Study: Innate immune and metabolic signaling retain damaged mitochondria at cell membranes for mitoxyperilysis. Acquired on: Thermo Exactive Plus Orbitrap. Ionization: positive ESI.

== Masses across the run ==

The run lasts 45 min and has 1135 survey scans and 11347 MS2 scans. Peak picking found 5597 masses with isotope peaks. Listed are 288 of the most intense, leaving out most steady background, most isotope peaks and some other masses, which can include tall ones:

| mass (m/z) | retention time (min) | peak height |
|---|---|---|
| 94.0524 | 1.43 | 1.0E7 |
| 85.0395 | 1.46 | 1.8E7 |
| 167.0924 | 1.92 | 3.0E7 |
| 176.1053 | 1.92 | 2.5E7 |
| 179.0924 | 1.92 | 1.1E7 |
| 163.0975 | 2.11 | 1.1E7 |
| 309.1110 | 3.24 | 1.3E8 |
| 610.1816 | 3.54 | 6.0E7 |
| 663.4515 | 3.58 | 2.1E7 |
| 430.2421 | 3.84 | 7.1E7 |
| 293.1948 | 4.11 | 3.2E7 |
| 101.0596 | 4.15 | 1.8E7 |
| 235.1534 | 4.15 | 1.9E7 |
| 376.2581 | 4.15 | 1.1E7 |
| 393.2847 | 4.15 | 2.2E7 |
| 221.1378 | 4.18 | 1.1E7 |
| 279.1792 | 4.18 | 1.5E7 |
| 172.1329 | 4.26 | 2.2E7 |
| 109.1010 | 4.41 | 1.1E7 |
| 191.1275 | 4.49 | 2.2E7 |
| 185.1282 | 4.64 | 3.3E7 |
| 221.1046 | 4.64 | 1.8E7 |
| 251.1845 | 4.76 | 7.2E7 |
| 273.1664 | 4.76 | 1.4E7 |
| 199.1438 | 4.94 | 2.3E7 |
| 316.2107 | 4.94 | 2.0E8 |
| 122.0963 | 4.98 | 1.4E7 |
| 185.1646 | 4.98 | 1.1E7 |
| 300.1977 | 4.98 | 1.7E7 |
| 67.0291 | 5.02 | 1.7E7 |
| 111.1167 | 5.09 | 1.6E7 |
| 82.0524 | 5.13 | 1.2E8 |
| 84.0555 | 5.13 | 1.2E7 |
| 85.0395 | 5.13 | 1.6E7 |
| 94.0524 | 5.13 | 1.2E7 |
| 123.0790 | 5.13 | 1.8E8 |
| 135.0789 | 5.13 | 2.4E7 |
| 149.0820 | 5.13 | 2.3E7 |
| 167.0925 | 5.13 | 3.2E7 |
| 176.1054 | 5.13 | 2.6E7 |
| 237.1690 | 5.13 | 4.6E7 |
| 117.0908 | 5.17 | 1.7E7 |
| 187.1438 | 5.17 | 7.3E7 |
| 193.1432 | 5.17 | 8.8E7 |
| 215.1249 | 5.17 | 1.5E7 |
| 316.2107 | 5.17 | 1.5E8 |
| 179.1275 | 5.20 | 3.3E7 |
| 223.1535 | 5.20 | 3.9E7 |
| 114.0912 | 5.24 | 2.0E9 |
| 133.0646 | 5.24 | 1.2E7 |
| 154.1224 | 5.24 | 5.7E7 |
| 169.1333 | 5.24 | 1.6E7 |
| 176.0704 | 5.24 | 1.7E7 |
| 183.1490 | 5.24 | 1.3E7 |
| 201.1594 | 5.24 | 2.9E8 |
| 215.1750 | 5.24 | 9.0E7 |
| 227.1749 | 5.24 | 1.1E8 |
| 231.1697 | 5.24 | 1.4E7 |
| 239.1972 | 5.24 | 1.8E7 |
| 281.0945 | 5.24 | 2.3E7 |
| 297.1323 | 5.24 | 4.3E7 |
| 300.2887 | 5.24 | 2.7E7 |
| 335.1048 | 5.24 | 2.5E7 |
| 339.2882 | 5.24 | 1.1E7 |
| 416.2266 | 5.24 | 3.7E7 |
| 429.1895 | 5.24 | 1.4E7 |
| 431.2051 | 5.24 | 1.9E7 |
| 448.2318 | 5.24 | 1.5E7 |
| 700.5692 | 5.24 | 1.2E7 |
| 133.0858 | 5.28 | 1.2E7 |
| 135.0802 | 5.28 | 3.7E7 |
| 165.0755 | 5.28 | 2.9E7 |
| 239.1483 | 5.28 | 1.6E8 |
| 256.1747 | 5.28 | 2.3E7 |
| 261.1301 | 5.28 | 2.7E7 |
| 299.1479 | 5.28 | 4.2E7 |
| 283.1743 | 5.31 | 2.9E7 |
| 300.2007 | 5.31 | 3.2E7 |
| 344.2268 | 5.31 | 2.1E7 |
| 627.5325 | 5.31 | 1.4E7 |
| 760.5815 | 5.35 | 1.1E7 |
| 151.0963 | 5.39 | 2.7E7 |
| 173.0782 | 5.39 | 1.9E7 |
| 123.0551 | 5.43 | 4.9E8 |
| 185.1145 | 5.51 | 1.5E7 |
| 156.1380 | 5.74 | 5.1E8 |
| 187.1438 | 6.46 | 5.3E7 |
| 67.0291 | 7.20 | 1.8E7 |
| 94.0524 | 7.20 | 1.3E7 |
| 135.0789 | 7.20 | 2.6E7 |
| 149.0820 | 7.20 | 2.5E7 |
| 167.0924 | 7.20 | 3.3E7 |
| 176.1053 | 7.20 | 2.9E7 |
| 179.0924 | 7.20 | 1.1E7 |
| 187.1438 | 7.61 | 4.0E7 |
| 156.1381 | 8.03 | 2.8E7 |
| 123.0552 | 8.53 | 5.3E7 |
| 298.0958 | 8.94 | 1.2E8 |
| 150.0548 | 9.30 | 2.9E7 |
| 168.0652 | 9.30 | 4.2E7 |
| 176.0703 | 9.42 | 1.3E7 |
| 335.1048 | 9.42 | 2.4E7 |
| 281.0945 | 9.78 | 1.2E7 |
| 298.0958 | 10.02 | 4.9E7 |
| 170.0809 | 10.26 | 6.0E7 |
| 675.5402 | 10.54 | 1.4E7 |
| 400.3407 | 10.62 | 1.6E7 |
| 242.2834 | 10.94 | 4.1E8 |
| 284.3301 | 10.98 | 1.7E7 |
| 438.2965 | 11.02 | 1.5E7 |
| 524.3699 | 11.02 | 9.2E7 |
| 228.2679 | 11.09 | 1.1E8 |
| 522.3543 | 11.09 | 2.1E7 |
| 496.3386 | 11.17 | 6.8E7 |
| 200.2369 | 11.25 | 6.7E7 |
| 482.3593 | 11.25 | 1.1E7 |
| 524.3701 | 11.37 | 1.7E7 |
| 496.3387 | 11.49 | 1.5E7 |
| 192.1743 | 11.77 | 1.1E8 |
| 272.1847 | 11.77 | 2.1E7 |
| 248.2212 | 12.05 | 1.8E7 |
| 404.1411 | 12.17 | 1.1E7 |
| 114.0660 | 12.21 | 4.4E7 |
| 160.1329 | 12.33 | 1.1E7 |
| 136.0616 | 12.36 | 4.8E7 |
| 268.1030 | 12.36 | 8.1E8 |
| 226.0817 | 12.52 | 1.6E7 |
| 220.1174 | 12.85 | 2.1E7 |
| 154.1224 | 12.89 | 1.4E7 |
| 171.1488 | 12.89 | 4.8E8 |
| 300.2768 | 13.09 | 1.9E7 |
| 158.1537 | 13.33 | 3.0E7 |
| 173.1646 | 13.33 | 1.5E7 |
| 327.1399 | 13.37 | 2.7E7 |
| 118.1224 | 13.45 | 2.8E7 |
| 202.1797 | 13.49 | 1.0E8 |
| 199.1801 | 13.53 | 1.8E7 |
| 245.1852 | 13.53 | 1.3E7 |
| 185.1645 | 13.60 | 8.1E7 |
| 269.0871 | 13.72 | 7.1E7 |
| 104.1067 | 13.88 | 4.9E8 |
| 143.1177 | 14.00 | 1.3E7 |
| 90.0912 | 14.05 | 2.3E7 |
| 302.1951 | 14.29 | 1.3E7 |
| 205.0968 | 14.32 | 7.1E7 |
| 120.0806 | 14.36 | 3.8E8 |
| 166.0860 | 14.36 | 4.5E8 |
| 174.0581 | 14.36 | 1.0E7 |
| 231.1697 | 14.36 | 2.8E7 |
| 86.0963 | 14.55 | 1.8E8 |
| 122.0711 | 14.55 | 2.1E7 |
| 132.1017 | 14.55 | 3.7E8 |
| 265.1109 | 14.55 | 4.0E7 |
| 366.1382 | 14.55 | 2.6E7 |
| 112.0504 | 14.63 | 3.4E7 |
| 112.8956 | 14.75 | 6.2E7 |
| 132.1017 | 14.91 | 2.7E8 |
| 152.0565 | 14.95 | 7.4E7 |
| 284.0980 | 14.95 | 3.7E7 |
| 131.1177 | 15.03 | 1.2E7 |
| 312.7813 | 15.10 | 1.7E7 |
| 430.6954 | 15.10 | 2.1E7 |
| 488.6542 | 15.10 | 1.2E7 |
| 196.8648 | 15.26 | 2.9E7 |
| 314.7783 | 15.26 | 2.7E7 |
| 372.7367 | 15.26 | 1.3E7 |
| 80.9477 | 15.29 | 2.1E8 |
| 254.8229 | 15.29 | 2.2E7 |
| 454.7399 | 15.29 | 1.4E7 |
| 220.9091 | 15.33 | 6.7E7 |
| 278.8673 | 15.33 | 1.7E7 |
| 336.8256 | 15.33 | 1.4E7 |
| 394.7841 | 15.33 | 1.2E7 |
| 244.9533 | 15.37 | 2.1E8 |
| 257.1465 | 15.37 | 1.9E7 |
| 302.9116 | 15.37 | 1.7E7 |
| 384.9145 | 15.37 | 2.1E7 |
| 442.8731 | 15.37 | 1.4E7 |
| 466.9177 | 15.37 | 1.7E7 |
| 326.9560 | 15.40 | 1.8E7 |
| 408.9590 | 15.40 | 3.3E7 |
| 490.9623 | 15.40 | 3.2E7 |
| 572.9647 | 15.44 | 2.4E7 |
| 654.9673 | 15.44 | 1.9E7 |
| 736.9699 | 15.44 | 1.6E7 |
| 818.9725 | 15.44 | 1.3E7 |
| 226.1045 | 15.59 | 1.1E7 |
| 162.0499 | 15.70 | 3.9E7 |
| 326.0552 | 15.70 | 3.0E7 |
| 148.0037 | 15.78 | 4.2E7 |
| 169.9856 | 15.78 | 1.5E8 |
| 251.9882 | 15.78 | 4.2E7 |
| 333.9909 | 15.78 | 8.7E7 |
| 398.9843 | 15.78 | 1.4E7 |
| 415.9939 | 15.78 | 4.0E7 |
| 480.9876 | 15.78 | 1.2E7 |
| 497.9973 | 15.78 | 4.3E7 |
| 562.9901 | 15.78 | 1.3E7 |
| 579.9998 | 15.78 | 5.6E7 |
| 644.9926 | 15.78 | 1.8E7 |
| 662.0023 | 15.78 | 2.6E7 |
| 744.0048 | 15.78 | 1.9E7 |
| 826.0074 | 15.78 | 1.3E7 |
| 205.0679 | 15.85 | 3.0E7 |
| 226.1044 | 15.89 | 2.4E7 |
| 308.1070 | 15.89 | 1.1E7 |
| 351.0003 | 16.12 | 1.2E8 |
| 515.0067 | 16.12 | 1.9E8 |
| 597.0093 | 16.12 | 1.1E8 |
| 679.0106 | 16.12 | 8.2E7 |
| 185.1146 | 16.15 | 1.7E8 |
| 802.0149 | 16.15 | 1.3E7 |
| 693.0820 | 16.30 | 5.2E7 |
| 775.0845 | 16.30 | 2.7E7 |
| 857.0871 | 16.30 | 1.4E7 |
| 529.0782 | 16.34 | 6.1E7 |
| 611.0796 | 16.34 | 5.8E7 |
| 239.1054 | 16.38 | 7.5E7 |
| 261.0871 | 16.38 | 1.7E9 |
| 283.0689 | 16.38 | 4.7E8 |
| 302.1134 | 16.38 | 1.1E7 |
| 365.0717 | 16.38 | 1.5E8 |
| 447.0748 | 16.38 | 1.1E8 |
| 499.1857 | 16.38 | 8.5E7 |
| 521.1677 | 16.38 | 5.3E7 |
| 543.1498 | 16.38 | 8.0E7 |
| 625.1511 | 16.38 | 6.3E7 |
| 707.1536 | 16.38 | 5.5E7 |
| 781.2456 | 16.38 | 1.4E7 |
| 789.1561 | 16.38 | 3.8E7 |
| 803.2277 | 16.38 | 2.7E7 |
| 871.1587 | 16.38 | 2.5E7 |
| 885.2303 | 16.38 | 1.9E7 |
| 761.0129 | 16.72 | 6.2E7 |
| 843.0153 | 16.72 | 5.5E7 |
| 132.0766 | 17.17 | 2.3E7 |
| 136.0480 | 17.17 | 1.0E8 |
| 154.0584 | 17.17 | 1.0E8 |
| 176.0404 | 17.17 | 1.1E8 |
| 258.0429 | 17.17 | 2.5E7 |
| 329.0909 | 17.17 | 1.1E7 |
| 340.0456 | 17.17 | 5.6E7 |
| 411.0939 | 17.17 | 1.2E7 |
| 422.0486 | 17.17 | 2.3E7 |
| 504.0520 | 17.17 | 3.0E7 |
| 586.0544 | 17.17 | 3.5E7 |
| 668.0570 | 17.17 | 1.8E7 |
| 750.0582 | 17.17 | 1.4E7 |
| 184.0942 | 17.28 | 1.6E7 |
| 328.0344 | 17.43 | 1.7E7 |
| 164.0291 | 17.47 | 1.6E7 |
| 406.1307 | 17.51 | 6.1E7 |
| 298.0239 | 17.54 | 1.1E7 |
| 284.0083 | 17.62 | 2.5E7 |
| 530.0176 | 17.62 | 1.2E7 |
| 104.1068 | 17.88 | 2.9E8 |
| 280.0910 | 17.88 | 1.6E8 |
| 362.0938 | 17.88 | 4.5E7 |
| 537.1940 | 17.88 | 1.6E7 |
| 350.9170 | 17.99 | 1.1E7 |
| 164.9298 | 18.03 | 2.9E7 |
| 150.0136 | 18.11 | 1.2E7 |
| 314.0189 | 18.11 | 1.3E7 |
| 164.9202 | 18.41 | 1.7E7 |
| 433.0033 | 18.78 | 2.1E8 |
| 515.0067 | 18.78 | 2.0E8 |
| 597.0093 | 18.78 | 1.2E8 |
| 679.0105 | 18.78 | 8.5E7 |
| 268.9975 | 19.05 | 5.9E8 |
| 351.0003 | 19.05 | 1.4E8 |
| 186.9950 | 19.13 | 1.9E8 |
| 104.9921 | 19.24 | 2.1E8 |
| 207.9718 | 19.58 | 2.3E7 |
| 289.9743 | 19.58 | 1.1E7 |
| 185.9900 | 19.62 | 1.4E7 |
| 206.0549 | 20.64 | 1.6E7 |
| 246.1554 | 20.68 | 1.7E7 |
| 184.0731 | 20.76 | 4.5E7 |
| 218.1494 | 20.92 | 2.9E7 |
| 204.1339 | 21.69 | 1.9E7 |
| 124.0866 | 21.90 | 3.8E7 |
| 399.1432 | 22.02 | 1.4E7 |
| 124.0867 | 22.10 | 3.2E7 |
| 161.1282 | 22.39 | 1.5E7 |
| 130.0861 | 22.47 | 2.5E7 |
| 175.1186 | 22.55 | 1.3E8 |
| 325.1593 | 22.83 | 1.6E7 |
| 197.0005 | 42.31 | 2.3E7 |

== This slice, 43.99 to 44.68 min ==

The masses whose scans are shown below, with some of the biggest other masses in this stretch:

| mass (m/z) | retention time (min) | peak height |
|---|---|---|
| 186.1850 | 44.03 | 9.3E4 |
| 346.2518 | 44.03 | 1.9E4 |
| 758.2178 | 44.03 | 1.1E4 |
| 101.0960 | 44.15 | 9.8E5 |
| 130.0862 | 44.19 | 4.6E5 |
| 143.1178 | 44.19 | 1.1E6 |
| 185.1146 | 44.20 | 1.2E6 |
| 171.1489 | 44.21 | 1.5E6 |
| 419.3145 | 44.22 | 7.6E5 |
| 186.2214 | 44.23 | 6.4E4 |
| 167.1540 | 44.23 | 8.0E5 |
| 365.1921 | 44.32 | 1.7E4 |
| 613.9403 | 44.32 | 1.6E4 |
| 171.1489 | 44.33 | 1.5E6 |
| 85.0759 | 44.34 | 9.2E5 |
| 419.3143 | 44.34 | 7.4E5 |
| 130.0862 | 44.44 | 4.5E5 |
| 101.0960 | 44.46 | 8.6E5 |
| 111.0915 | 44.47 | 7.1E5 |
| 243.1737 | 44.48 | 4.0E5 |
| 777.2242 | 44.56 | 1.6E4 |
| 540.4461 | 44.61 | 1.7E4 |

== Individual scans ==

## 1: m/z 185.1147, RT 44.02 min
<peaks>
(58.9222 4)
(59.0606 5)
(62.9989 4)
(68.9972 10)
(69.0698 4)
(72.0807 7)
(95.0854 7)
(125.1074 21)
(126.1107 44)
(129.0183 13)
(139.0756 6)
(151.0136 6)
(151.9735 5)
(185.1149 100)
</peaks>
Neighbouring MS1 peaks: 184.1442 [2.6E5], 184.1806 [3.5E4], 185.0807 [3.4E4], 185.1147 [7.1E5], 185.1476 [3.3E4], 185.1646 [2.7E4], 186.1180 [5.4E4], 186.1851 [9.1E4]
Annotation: By mass alone: 139.0756 C8H11O2+, 125.1074 C7H13N2+.

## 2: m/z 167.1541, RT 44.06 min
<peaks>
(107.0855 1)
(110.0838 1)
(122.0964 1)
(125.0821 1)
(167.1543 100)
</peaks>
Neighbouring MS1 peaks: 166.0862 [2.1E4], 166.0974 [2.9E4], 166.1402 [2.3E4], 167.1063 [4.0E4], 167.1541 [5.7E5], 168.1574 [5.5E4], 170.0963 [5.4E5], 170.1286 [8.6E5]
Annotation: Ion formula C10H19N2+; adduct and structure open.
Peak assignments: 167.1543: C10H19N2+ (precursor); 122.0964: C8H12N+ loss of C2H7N; 107.0855: C8H11+ loss of C2H8N2

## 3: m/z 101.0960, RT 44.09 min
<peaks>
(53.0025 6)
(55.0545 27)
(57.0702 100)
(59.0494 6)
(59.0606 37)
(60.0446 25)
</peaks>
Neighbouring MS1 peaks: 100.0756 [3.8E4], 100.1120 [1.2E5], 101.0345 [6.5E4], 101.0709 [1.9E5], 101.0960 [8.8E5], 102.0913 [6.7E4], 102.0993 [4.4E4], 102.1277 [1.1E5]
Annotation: C6H13O+; most likely C6H12O as [M+H]+. No structure assigned. Likely class: Organooxygen compounds.
Peak assignments: 59.0494: C3H7O+ loss of C3H6; 57.0702: C4H9+ loss of C2H4O; 55.0545: C4H7+ loss of C2H6O
Structure candidates, most likely first: n-Butyl vinyl ether, C=COCCCC as [M+H]+ (0.16); 2-Butoxyethanol, CCCCOCCO as [M+H-H2O]+ (0.04); 1-ethenoxy-2-methylpropane, C=COCC(C)C as [M+H]+ (0.04); 3-methylpentanal, CCC(C)CC=O as [M+H]+ (0.03); 3,3-Dimethylbutyraldehyde, CC(C)(C)CC=O as [M+H]+ (0.03); none of these (0.70)

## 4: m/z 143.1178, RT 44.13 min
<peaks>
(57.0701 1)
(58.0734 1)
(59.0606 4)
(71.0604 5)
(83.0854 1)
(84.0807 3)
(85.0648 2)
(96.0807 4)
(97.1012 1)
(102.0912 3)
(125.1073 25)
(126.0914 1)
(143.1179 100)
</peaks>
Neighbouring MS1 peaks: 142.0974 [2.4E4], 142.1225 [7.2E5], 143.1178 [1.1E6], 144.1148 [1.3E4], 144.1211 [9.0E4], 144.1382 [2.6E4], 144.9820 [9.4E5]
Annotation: Ion formula C7H15N2O+; adduct and structure open.
Peak assignments: 143.1179: C7H15N2O+ (precursor); 125.1073: C7H13N2+ loss of H2O; 102.0912: C5H12NO+ loss of C2H3N; 96.0807: C6H10N+ loss of CH5NO; 85.0648: C5H9O+ loss of C2H6N2; 84.0807: C5H10N+ loss of C2H5NO; 71.0604: C3H7N2+ loss of C4H8O; 59.0606: C2H7N2+ loss of C5H8O

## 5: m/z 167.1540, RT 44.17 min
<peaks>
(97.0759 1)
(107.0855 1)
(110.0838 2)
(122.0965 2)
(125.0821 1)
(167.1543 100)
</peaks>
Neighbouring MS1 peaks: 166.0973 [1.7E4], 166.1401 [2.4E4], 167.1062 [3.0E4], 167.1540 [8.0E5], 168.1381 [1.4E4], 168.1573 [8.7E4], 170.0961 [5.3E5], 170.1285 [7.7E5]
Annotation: Ion formula C10H19N2+; adduct and structure open.
Peak assignments: 167.1543: C10H19N2+ (precursor); 122.0965: C8H12N+ loss of C2H7N; 107.0855: C8H11+ loss of C2H8N2; 97.0759: C5H9N2+ loss of C5H10

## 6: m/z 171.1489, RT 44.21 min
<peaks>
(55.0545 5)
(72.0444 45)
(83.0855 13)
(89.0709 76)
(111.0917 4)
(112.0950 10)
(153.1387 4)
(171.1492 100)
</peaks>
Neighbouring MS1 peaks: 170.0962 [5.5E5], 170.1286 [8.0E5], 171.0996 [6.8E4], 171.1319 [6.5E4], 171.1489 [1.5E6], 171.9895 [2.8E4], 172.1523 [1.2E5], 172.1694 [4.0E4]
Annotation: C9H19N2O+; most likely C9H18N2O as [M+H]+. No structure assigned.
Peak assignments: 171.1492: C9H19N2O+ (precursor); 153.1387: C9H17N2+ loss of H2O; 111.0917: C6H11N2+ loss of C3H8O; 89.0709: C3H9N2O+ loss of C6H10; 83.0855: C6H11+ loss of C3H8N2O; 72.0444: C3H6NO+ loss of C6H13N; 55.0545: C4H7+
Structure candidates for C9H18N2O [M+H]+, most likely first: 3-Cyclohexyl-1,1-dimethylurea, CN(C)C(=O)NC1CCCCC1 (0.28); none of these (0.72)

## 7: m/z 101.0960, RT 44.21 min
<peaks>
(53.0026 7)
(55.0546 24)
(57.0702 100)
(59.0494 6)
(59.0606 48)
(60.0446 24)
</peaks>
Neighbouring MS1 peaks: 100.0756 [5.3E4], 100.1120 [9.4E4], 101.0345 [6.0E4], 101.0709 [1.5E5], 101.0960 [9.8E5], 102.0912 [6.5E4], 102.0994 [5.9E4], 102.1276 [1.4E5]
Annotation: C6H13O+; most likely C6H12O as [M+H]+. No structure assigned. Likely class: Organooxygen compounds.
Peak assignments: 59.0494: C3H7O+ loss of C3H6; 57.0702: C4H9+ loss of C2H4O; 55.0546: C4H7+ loss of C2H6O
Structure candidates, most likely first: n-Butyl vinyl ether, C=COCCCC as [M+H]+ (0.16); 2-Butoxyethanol, CCCCOCCO as [M+H-H2O]+ (0.04); 1-ethenoxy-2-methylpropane, C=COCC(C)C as [M+H]+ (0.04); 3-methylpentanal, CCC(C)CC=O as [M+H]+ (0.03); 3,3-Dimethylbutyraldehyde, CC(C)(C)CC=O as [M+H]+ (0.03); none of these (0.70)

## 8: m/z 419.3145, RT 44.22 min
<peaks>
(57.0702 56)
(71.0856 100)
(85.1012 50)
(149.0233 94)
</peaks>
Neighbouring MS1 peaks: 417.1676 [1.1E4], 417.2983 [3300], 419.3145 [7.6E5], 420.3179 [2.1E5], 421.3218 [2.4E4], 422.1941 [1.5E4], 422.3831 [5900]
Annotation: Best formula C26H42O4 as [M+H]+; not identified further.
Peak assignments: 149.0233: C8H5O3+; 85.1012: C6H13+; 71.0856: C5H11+; 57.0702: C4H9+

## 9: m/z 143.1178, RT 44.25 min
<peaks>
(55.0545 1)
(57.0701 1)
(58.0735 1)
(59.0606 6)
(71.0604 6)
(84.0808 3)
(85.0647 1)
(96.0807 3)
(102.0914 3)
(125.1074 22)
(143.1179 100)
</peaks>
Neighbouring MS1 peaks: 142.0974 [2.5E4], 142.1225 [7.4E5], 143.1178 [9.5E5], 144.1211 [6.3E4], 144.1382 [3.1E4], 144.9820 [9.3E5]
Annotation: Ion formula C7H15N2O+; adduct and structure open.
Peak assignments: 143.1179: C7H15N2O+ (precursor); 125.1074: C7H13N2+ loss of H2O; 102.0914: C5H12NO+ loss of C2H3N; 96.0807: C6H10N+ loss of CH5NO; 84.0808: C5H10N+ loss of C2H5NO; 71.0604: C3H7N2+ loss of C4H8O; 59.0606: C2H7N2+ loss of C5H8O

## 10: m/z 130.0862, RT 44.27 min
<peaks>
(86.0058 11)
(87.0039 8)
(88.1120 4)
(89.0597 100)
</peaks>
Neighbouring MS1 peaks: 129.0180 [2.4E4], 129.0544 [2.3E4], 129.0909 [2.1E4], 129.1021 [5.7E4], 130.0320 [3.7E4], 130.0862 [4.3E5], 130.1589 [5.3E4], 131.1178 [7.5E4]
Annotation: Ion formula C6H12NO2+; adduct and structure open.
Peak assignments: 89.0597: C4H9O2+ loss of C2H3N

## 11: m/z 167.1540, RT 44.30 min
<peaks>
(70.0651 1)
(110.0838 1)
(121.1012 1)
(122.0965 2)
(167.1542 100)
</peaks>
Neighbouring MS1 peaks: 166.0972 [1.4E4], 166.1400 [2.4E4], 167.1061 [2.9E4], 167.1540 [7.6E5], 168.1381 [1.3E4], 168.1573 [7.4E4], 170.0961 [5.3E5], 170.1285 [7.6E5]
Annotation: Ion formula C10H19N2+; adduct and structure open.
Peak assignments: 167.1542: C10H19N2+ (precursor); 122.0965: C8H12N+ loss of C2H7N; 121.1012: C9H13+ loss of CH6N2; 70.0651: C4H8N+ loss of C6H11N

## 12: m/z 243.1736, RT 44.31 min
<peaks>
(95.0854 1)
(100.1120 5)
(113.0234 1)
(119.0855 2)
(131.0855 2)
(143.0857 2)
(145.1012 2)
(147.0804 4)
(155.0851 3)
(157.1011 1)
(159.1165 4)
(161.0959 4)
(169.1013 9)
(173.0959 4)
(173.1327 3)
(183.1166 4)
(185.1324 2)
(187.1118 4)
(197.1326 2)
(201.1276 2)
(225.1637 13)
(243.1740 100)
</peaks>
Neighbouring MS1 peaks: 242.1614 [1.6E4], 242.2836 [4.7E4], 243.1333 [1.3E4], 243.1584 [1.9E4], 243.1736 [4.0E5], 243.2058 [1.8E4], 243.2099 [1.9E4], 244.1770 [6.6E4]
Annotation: Ion formula C17H23O+; adduct and structure open.
Peak assignments: 243.1740: C17H23O+ (precursor); 225.1637: C17H21+ loss of H2O; 201.1276: C14H17O+ loss of C3H6; 197.1326: C15H17+ loss of C2H6O; 187.1118: C13H15O+ loss of C4H8; 185.1324: C14H17+ loss of C3H6O; 183.1166: C14H15+ loss of C3H8O; 173.1327: C13H17+ loss of C4H6O; 173.0959: C12H13O+ loss of C5H10; 169.1013: C13H13+ loss of C4H10O; 161.0959: C11H13O+ loss of C6H10; 159.1165: C12H15+ loss of C5H8O; 157.1011: C12H13+ loss of C5H10O; 155.0851: C12H11+ loss of C5H12O; 147.0804: C10H11O+ loss of C7H12; 145.1012: C11H13+ loss of C6H10O; 143.0857: C11H11+; 131.0855: C10H11+; 119.0855: C9H11+; 95.0854: C7H11+
Structure candidates, most likely first: falcarindiol, C=CC(O)C#CC#CC(O)C=CCCCCCCC as [M+H-H2O]+ (0.08); 1,1,4a,6-tetramethyl-2,3,4,9a-tetrahydrofluoren-9-one, Cc1ccc2c(c1)C1(C)CCCC(C)(C)C1C2=O as [M+H]+ (0.05); none of these (0.87)

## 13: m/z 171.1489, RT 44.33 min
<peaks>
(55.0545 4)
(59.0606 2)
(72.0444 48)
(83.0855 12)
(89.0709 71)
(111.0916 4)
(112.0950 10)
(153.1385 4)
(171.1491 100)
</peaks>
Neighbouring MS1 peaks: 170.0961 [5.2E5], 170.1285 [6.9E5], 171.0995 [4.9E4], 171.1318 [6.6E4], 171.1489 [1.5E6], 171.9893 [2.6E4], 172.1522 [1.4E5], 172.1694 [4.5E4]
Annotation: C9H19N2O+; most likely C9H18N2O as [M+H]+. No structure assigned.
Peak assignments: 171.1491: C9H19N2O+ (precursor); 153.1385: C9H17N2+ loss of H2O; 111.0916: C6H11N2+ loss of C3H8O; 89.0709: C3H9N2O+ loss of C6H10; 83.0855: C6H11+ loss of C3H8N2O; 72.0444: C3H6NO+ loss of C6H13N; 55.0545: C4H7+
Structure candidates for C9H18N2O [M+H]+, most likely first: 3-Cyclohexyl-1,1-dimethylurea, CN(C)C(=O)NC1CCCCC1 (0.28); none of these (0.72)

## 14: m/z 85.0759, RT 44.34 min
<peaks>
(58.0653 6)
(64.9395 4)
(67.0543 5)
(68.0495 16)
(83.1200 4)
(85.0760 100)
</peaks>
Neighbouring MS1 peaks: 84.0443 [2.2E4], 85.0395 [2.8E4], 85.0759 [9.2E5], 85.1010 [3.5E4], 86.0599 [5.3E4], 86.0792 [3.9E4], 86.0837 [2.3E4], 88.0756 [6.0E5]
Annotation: Ion formula C4H9N2+; adduct and structure open.
Peak assignments: 85.0760: C4H9N2+ (precursor); 68.0495: C4H6N+ loss of NH3; 58.0653: C3H8N+ loss of HCN

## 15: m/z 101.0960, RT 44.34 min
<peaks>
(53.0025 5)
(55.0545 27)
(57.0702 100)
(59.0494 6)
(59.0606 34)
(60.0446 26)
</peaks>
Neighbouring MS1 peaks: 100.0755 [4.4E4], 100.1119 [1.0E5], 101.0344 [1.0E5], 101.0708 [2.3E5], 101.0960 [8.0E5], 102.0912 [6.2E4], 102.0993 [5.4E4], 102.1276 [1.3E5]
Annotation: C6H13O+; most likely C6H12O as [M+H]+. No structure assigned. Likely class: Organooxygen compounds.
Peak assignments: 59.0494: C3H7O+ loss of C3H6; 57.0702: C4H9+ loss of C2H4O; 55.0545: C4H7+ loss of C2H6O
Structure candidates, most likely first: n-Butyl vinyl ether, C=COCCCC as [M+H]+ (0.16); 2-Butoxyethanol, CCCCOCCO as [M+H-H2O]+ (0.04); 1-ethenoxy-2-methylpropane, C=COCC(C)C as [M+H]+ (0.04); 3-methylpentanal, CCC(C)CC=O as [M+H]+ (0.03); 3,3-Dimethylbutyraldehyde, CC(C)(C)CC=O as [M+H]+ (0.03); none of these (0.70)

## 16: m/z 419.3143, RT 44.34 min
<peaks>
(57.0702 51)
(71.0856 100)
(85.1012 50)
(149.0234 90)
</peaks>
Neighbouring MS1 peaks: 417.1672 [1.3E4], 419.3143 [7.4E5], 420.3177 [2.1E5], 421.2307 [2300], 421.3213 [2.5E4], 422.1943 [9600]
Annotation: Ion C26H43O4+; neutral C26H42O4, RDBE 6; structure open.
Peak assignments: 149.0234: C8H5O3+; 85.1012: C6H13+; 71.0856: C5H11+; 57.0702: C4H9+

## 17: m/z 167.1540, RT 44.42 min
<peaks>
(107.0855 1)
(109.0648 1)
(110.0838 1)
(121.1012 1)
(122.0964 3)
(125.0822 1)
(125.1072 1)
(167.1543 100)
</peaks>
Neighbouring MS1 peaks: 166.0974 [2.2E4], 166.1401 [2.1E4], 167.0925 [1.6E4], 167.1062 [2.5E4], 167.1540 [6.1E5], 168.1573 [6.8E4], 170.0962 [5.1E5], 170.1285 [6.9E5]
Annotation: Ion formula C10H19N2+; adduct and structure open.
Peak assignments: 167.1543: C10H19N2+ (precursor); 125.1072: C7H13N2+ loss of C3H6; 122.0964: C8H12N+ loss of C2H7N; 121.1012: C9H13+ loss of CH6N2; 107.0855: C8H11+ loss of C2H8N2

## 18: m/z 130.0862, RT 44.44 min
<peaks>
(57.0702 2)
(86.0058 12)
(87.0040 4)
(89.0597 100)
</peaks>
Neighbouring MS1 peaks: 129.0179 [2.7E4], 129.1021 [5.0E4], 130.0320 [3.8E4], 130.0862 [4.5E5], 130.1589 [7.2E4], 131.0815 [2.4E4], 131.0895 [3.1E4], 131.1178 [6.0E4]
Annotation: Ion formula C6H12NO2+; adduct and structure open.
Peak assignments: 89.0597: C4H9O2+ loss of C2H3N

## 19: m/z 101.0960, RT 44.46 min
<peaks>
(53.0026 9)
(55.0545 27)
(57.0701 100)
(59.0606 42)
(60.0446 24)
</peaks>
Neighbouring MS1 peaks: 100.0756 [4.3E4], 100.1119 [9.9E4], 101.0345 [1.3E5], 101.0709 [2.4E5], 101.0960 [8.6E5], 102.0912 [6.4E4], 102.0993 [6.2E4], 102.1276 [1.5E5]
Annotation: C6H13O+; most likely C6H12O as [M+H]+. No structure assigned. Likely class: Organooxygen compounds.
Peak assignments: 57.0701: C4H9+ loss of C2H4O; 55.0545: C4H7+ loss of C2H6O
Structure candidates, most likely first: n-Butyl vinyl ether, C=COCCCC as [M+H]+ (0.16); 2-Butoxyethanol, CCCCOCCO as [M+H-H2O]+ (0.04); 1-ethenoxy-2-methylpropane, C=COCC(C)C as [M+H]+ (0.04); 3-methylpentanal, CCC(C)CC=O as [M+H]+ (0.03); 3,3-Dimethylbutyraldehyde, CC(C)(C)CC=O as [M+H]+ (0.03); none of these (0.70)

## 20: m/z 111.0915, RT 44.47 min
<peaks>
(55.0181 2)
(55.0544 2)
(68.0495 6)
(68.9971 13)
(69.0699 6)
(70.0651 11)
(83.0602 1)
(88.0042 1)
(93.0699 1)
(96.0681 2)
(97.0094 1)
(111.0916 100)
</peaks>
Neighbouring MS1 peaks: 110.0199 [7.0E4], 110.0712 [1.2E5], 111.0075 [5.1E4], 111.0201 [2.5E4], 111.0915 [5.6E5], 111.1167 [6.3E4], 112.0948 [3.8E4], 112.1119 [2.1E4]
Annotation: Ion formula C6H11N2+; adduct and structure open.
Peak assignments: 111.0916: C6H11N2+ (precursor); 83.0602: C4H7N2+ loss of C2H4; 70.0651: C4H8N+ loss of C2H3N; 69.0699: C5H9+ loss of CH2N2; 68.0495: C4H6N+ loss of C2H5N; 55.0544: C4H7+ loss of C2H4N2

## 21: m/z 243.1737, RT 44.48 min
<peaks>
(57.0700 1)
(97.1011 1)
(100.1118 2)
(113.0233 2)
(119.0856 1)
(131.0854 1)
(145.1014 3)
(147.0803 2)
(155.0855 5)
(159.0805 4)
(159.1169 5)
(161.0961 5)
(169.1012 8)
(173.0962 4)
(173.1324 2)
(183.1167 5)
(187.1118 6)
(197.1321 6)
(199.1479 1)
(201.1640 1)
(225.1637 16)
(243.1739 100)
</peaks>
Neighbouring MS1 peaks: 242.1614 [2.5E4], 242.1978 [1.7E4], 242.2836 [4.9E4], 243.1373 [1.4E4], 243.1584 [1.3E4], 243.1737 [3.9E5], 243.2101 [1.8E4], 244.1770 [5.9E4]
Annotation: Ion formula C17H23O+; adduct and structure open.
Peak assignments: 243.1739: C17H23O+ (precursor); 225.1637: C17H21+ loss of H2O; 201.1640: C15H21+ loss of C2H2O; 199.1479: C15H19+ loss of C2H4O; 197.1321: C15H17+ loss of C2H6O; 187.1118: C13H15O+ loss of C4H8; 183.1167: C14H15+ loss of C3H8O; 173.1324: C13H17+ loss of C4H6O; 173.0962: C12H13O+ loss of C5H10; 169.1012: C13H13+ loss of C4H10O; 161.0961: C11H13O+ loss of C6H10; 159.1169: C12H15+ loss of C5H8O; 159.0805: C11H11O+ loss of C6H12; 155.0855: C12H11+ loss of C5H12O; 147.0803: C10H11O+ loss of C7H12; 145.1014: C11H13+ loss of C6H10O; 131.0854: C10H11+; 119.0856: C9H11+; 97.1011: C7H13+; 57.0700: C4H9+

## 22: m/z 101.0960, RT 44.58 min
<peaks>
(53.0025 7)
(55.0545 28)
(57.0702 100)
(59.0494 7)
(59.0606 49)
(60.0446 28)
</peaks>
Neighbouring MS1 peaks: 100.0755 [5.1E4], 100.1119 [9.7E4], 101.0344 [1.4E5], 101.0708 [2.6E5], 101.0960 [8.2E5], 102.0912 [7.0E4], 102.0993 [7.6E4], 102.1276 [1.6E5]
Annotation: C6H13O+; most likely C6H12O as [M+H]+. No structure assigned. Likely class: Organooxygen compounds.
Peak assignments: 59.0494: C3H7O+ loss of C3H6; 57.0702: C4H9+ loss of C2H4O; 55.0545: C4H7+ loss of C2H6O
Structure candidates, most likely first: n-Butyl vinyl ether, C=COCCCC as [M+H]+ (0.16); 2-Butoxyethanol, CCCCOCCO as [M+H-H2O]+ (0.04); 1-ethenoxy-2-methylpropane, C=COCC(C)C as [M+H]+ (0.04); 3-methylpentanal, CCC(C)CC=O as [M+H]+ (0.03); 3,3-Dimethylbutyraldehyde, CC(C)(C)CC=O as [M+H]+ (0.03); none of these (0.70)

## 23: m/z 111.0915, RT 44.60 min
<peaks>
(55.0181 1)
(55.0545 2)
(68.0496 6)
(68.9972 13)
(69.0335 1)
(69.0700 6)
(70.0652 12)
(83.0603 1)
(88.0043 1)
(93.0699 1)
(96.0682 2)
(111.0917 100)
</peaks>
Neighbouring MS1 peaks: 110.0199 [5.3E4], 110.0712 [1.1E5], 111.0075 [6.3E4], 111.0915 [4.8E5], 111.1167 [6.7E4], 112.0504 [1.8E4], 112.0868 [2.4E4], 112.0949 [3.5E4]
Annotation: Ion formula C6H11N2+; adduct and structure open.
Peak assignments: 111.0917: C6H11N2+ (precursor); 83.0603: C4H7N2+ loss of C2H4; 70.0652: C4H8N+ loss of C2H3N; 69.0700: C5H9+ loss of CH2N2; 68.0496: C4H6N+ loss of C2H5N; 55.0545: C4H7+ loss of C2H4N2

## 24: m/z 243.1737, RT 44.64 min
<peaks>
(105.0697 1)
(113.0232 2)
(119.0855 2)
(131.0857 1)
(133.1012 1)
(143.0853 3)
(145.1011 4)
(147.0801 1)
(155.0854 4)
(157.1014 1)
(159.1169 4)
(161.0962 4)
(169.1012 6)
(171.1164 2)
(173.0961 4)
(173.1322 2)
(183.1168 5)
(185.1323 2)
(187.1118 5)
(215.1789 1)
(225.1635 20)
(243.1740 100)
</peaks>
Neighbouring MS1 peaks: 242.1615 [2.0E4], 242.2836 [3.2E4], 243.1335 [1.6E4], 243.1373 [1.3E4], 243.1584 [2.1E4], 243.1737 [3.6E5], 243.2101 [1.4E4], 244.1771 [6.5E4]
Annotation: Ion formula C17H23O+; adduct and structure open.
Peak assignments: 243.1740: C17H23O+ (precursor); 225.1635: C17H21+ loss of H2O; 215.1789: C16H23+ loss of CO; 187.1118: C13H15O+ loss of C4H8; 185.1323: C14H17+ loss of C3H6O; 183.1168: C14H15+ loss of C3H8O; 173.1322: C13H17+ loss of C4H6O; 173.0961: C12H13O+ loss of C5H10; 171.1164: C13H15+ loss of C4H8O; 169.1012: C13H13+ loss of C4H10O; 161.0962: C11H13O+ loss of C6H10; 159.1169: C12H15+ loss of C5H8O; 157.1014: C12H13+ loss of C5H10O; 155.0854: C12H11+ loss of C5H12O; 147.0801: C10H11O+ loss of C7H12; 145.1011: C11H13+ loss of C6H10O; 143.0853: C11H11+; 133.1012: C10H13+; 131.0857: C10H11+; 119.0855: C9H11+; 105.0697: C8H9+
Structure candidates, most likely first: falcarindiol, C=CC(O)C#CC#CC(O)C=CCCCCCCC as [M+H-H2O]+ (0.08); 1,1,4a,6-tetramethyl-2,3,4,9a-tetrahydrofluoren-9-one, Cc1ccc2c(c1)C1(C)CCCC(C)(C)C1C2=O as [M+H]+ (0.05); none of these (0.87)

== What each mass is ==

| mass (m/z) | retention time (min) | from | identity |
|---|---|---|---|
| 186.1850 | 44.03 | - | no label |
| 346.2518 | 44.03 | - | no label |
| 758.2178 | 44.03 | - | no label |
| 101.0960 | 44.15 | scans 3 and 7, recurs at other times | probably C6H12O [M+H]+ (perhaps background, or a peak's tail) |
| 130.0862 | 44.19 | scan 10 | C6H12NO2+ |
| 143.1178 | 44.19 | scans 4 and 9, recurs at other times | C7H15N2O+ (perhaps background, or a peak's tail) |
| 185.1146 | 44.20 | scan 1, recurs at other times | no label (perhaps background, or a peak's tail) |
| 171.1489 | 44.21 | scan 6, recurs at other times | probably C9H18N2O [M+H]+ (perhaps background, or a peak's tail) |
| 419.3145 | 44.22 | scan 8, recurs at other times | probably C26H42O4 [M+H]+ (perhaps background, or a peak's tail) |
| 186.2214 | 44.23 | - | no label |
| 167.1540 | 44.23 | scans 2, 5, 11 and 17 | C10H19N2+ |
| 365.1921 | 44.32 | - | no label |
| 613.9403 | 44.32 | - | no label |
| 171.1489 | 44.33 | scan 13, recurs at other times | probably C9H18N2O [M+H]+ (perhaps background, or a peak's tail) |
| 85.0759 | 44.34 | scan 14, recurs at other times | C4H9N2+ (perhaps background, or a peak's tail) |
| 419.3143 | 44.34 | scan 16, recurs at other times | C26H43O4+ (perhaps background, or a peak's tail) |
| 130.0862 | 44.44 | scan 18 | C6H12NO2+ |
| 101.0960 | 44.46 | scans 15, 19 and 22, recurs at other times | probably C6H12O [M+H]+ (perhaps background, or a peak's tail) |
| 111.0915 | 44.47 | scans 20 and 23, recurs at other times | C6H11N2+ (perhaps background, or a peak's tail) |
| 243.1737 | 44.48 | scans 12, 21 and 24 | C17H23O+ |
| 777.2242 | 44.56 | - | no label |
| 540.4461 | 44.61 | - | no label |